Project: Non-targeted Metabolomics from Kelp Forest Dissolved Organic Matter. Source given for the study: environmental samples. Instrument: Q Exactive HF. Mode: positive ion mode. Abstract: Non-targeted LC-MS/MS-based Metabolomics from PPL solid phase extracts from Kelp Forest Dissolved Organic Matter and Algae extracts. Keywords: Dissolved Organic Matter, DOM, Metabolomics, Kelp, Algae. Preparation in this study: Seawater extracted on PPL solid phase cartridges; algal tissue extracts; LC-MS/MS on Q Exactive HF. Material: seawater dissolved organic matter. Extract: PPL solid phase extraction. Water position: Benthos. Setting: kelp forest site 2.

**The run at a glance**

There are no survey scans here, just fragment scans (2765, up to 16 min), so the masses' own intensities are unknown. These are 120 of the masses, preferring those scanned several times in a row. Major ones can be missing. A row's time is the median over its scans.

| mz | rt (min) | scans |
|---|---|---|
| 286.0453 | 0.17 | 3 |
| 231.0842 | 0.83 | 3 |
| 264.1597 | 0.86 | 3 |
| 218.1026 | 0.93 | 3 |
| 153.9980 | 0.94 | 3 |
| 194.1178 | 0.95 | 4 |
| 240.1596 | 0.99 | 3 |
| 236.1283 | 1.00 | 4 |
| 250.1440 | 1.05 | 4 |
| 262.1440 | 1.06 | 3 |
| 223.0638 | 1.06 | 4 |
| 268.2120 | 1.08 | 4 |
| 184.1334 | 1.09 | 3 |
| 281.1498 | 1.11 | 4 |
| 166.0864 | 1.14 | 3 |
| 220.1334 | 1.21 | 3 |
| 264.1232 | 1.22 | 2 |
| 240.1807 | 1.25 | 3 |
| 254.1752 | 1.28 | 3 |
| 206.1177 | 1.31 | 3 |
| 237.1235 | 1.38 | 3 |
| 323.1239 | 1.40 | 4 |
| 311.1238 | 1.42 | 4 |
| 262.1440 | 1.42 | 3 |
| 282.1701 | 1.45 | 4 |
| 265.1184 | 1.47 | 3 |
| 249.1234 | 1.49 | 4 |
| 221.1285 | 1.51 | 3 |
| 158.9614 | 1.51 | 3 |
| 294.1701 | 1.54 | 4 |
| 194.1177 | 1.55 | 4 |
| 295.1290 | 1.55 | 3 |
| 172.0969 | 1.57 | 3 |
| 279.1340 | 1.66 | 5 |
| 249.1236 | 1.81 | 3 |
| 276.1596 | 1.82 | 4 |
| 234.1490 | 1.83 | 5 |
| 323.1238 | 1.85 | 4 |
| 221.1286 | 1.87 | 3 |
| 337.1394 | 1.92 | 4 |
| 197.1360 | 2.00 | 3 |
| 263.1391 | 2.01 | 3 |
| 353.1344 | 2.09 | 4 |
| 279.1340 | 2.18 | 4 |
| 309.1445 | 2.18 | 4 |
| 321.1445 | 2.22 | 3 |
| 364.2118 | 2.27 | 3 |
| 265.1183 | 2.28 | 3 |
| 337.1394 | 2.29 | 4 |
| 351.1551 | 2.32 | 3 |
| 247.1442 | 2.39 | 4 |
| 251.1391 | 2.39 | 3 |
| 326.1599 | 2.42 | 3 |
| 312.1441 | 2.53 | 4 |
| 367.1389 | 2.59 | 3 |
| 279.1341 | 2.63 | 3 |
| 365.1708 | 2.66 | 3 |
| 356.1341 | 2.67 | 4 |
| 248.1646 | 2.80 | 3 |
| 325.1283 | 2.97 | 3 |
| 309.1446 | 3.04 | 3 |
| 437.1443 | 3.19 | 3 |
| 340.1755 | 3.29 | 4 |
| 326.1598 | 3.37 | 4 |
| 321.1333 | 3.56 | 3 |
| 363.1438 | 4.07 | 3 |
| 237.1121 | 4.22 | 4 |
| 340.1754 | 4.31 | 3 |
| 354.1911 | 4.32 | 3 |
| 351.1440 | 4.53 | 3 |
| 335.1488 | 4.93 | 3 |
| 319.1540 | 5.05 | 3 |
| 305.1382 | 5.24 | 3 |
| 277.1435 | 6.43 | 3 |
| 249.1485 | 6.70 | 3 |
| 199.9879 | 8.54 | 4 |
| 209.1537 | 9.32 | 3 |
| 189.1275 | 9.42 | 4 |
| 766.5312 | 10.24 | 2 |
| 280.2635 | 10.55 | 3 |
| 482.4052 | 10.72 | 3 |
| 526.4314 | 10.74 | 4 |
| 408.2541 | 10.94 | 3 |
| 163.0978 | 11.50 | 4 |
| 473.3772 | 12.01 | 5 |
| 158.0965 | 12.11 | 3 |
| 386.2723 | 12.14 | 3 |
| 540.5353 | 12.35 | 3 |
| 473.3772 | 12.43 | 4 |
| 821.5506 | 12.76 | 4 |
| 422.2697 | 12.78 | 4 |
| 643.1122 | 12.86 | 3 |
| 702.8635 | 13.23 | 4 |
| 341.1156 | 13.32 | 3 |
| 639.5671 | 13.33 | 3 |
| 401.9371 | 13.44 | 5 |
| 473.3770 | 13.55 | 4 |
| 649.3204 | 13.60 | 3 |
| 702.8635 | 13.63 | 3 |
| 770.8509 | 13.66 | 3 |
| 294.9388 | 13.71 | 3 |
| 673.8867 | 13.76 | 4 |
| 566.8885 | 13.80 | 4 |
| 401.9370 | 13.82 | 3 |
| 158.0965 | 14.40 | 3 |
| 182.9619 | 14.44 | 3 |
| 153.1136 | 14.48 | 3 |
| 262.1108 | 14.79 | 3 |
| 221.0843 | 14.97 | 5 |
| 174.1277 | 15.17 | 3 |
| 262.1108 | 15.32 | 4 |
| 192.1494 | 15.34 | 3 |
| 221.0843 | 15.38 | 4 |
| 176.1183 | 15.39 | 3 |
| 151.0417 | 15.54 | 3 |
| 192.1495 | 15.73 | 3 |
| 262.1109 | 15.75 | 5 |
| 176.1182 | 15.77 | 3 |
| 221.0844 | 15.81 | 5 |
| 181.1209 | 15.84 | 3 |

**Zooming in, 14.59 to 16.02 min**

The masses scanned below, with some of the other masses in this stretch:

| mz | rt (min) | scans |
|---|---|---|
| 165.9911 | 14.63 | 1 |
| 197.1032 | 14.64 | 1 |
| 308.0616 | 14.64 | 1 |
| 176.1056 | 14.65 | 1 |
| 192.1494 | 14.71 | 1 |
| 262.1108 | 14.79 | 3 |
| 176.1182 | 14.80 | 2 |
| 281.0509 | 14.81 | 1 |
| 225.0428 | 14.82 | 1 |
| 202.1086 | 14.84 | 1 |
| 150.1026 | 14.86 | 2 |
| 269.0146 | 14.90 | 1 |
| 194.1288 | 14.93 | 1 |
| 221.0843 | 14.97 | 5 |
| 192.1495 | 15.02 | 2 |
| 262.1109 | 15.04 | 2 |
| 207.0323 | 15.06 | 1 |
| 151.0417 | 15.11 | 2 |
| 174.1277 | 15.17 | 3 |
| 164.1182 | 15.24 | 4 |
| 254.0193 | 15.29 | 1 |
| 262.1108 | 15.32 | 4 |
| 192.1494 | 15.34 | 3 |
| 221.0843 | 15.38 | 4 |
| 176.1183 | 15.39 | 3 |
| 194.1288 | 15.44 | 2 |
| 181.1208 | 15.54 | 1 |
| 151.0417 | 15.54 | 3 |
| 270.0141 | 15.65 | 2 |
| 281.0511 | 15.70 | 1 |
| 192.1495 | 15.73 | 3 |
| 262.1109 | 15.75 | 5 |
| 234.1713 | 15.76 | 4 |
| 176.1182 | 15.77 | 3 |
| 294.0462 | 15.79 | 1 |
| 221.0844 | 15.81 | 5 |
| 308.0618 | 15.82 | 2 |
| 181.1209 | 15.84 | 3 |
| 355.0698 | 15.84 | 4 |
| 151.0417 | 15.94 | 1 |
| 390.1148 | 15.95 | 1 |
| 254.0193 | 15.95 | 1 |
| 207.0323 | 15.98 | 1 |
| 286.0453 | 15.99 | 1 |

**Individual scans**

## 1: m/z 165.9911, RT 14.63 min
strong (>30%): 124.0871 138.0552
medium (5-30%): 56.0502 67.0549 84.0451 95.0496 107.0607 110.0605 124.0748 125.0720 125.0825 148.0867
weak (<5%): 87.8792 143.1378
Unassigned.

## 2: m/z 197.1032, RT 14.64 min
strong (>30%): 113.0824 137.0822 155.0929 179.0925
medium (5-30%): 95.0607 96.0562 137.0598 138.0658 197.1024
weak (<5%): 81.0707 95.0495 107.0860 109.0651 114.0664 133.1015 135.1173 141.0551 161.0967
Ion C8H13N4O2+, likely [M+H]+ of C8H12N4O2; structure open.
Assigned peaks:
m/z 81.0707 C6H9+
m/z 95.0607 C5H7N2+
m/z 96.0562 C4H6N3+
m/z 113.0824 C4H9N4+ (loss of C4H4O2)
m/z 114.0664 C4H8N3O+ (loss of C4H5NO)
m/z 137.0822 C6H9N4+ (loss of C2H4O2)
m/z 138.0658 C6H8N3O+ (loss of C2H5NO)
m/z 155.0929 C6H11N4O+ (loss of C2H2O)
m/z 179.0925 C8H11N4O+ (loss of H2O)
m/z 197.1024 C8H13N4O2+ (precursor)

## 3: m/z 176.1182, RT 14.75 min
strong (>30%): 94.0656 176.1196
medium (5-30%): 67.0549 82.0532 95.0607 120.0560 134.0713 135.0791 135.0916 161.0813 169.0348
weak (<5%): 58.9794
Ion C10H14N3+, likely [M+H]+ of C10H13N3; structure open.
Structure candidates for C10H13N3 [M+H]+, most likely first:
Cc1nccn1CC1(CC#N)CC1, p=16%
none of these, p=84%
Assigned peaks:
m/z 67.0549 C5H7+
m/z 94.0656 C6H8N+ (loss of C4H6N2)
m/z 95.0607 C5H7N2+ (loss of C5H7N)
m/z 120.0560 C6H6N3+ (loss of C4H8)
m/z 134.0713 C7H8N3+ (loss of C3H6)
m/z 135.0791 C7H9N3+•
m/z 135.0916 C8H11N2+ (loss of C2H3N)
m/z 176.1196 C10H14N3+ (precursor)

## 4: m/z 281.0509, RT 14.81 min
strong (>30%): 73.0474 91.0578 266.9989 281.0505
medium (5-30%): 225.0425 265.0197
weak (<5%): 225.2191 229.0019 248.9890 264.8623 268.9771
Likely siloxane background ion.

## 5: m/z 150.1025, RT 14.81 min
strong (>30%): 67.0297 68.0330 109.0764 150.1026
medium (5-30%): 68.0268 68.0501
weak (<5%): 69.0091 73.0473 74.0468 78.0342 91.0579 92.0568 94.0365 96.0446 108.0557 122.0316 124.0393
Composition C8H12N3+; not identified further.
Assigned peaks:
m/z 67.0297 C3H3N2+ (loss of C5H9N)
m/z 68.0501 C4H6N+ (loss of C4H6N2)
m/z 109.0764 C6H9N2+ (loss of C2H3N)
m/z 150.1026 C8H12N3+ (precursor)

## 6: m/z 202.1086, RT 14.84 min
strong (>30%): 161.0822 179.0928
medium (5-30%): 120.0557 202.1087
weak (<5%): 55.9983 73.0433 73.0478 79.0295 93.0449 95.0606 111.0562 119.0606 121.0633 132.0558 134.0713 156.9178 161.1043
Composition C10H12N5+; not identified further.
Assigned peaks:
m/z 120.0557 C6H6N3+ (loss of C4H6N2)
m/z 161.0822 C8H9N4+ (loss of C2H3N)
m/z 202.1087 C10H12N5+ (precursor)

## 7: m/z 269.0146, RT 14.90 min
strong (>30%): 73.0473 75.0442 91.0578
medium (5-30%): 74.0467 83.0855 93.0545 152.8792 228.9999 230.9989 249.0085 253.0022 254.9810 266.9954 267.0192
Not annotated.

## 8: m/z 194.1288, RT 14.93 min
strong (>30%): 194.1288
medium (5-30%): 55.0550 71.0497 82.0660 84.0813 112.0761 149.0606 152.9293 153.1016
Composition C10H16N3O+; not identified further.
Assigned peaks:
m/z 55.0550 C4H7+
m/z 71.0497 C4H7O+
m/z 82.0660 C5H8N+
m/z 84.0813 C5H10N+
m/z 112.0761 C6H10NO+ (loss of C4H6N2)
m/z 194.1288 C10H16N3O+ (precursor)

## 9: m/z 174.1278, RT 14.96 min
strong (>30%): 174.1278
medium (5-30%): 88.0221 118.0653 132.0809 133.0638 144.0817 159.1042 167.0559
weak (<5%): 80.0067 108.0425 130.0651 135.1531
[M+H]+ of C12H15N; best candidate, uncertain: 2,2,4-Trimethyl-1,2-dihydroquinoline, CC1=CC(C)(C)Nc2ccccc21.
Structure candidates for C12H15N [M+H]+, most likely first:
2,2,4-Trimethyl-1,2-dihydroquinoline, CC1=CC(C)(C)Nc2ccccc21, p=59%
none of these, p=41%
Assigned peaks:
m/z 118.0653 C8H8N+ (loss of C4H8)
m/z 130.0651 C9H8N+ (loss of C3H8)
m/z 132.0809 C9H10N+ (loss of C3H6)
m/z 144.0817 C10H10N+ (loss of C2H6)
m/z 159.1042 C11H13N+•
m/z 174.1278 C12H16N+ (precursor)

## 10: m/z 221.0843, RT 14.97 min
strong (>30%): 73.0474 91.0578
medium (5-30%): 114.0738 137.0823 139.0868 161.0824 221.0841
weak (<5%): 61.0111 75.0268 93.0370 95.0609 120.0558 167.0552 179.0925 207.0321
Likely metal adduct ion.

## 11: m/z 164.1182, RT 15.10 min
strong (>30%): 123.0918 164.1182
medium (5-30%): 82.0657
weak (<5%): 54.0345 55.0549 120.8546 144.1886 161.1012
Composition C9H14N3+; not identified further.
Assigned peaks:
m/z 55.0549 C4H7+
m/z 82.0657 C5H8N+ (loss of C4H6N2)
m/z 123.0918 C7H11N2+ (loss of C2H3N)
m/z 164.1182 C9H14N3+ (precursor)

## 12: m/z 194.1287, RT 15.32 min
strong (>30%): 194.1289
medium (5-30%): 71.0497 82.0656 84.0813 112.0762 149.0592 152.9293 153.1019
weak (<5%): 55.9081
Composition C10H16N3O+; not identified further.
Assigned peaks:
m/z 71.0497 C4H7O+
m/z 82.0656 C5H8N+
m/z 84.0813 C5H10N+
m/z 112.0762 C6H10NO+ (loss of C4H6N2)
m/z 153.1019 C8H13N2O+ (loss of C2H3N)
m/z 194.1289 C10H16N3O+ (precursor)

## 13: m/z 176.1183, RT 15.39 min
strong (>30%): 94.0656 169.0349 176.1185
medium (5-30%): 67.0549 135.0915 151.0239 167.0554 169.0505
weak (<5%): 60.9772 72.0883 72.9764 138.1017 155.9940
Composition C10H14N3+; not identified further.
Assigned peaks:
m/z 67.0549 C5H7+
m/z 94.0656 C6H8N+ (loss of C4H6N2)
m/z 135.0915 C8H11N2+ (loss of C2H3N)
m/z 176.1185 C10H14N3+ (precursor)

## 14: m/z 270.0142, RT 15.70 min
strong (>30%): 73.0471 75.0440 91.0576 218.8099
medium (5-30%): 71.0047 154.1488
Likely siloxane background ion. A better scan would help confirm this.

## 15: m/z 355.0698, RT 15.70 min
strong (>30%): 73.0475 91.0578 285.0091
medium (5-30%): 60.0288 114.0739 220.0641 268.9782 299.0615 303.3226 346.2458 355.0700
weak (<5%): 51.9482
Likely siloxane background ion.

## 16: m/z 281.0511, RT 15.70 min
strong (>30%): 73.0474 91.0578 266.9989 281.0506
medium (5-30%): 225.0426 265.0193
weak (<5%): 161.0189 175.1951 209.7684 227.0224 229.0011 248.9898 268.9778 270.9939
Likely siloxane background ion.

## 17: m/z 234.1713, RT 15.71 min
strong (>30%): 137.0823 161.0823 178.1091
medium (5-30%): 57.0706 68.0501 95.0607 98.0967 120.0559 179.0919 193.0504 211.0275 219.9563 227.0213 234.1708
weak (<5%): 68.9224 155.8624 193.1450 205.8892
Ion C12H20N5+, likely [M+H]+ of C12H19N5; structure open.
Assigned peaks:
m/z 57.0706 C4H9+
m/z 68.0501 C4H6N+
m/z 95.0607 C5H7N2+
m/z 98.0967 C6H12N+
m/z 120.0559 C6H6N3+
m/z 137.0823 C6H9N4+ (loss of C6H11N)
m/z 161.0823 C8H9N4+ (loss of C4H11N)
m/z 178.1091 C8H12N5+ (loss of C4H8)
m/z 193.1450 C10H17N4+ (loss of C2H3N)
m/z 234.1708 C12H20N5+ (precursor)

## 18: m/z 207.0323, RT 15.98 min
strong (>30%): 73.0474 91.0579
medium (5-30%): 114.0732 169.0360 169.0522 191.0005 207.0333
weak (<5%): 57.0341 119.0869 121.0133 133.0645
Likely metal adduct ion.

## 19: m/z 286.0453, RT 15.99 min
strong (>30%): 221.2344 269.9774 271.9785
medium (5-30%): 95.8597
Likely inorganic or metal-containing ion.

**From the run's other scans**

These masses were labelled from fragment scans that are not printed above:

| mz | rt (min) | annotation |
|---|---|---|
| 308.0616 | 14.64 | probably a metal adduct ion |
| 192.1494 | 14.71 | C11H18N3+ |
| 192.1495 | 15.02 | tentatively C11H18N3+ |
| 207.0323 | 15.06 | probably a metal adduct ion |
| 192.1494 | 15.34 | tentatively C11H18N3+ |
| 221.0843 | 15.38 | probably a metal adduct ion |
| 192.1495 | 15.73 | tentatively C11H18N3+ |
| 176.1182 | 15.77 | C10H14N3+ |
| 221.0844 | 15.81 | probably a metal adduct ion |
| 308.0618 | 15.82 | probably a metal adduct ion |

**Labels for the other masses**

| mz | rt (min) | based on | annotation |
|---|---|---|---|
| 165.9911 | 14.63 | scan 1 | unknown |
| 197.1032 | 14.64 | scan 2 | probably C8H12N4O2 [M+H]+ |
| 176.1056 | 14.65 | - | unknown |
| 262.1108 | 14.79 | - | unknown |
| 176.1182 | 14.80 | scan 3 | probably C10H13N3 [M+H]+ |
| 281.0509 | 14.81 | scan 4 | probably a siloxane background ion |
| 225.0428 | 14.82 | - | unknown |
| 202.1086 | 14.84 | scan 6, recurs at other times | C10H12N5+ (perhaps background, or a peak's tail) |
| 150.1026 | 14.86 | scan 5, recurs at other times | C8H12N3+ (perhaps background, or a peak's tail) |
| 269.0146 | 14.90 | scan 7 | unknown |
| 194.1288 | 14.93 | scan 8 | C10H16N3O+ |
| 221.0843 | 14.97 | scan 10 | probably a metal adduct ion |
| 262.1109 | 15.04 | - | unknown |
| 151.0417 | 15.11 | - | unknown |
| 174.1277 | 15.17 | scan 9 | tentatively 2,2,4-Trimethyl-1,2-dihydroquinoline, C12H15N [M+H]+, usually a lab contaminant |
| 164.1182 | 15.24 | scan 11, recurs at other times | C9H14N3+ (perhaps background, or a peak's tail) |
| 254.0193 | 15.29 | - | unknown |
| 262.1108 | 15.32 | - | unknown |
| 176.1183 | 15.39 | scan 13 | C10H14N3+ |
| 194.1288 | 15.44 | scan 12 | C10H16N3O+ |
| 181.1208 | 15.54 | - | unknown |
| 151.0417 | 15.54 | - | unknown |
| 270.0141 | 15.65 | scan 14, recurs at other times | probably a siloxane background ion (perhaps background, or a peak's tail) |
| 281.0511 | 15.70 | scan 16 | probably a siloxane background ion |
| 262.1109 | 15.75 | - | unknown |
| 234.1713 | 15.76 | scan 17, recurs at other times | probably C12H19N5 [M+H]+ (perhaps background, or a peak's tail) |
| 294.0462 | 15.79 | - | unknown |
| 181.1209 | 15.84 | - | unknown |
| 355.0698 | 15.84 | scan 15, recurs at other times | probably a siloxane background ion (perhaps background, or a peak's tail) |
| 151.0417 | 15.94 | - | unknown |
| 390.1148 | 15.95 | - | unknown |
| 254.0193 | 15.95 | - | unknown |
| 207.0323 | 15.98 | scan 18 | probably a metal adduct ion |
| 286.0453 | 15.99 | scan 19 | probably an inorganic or metal-containing ion |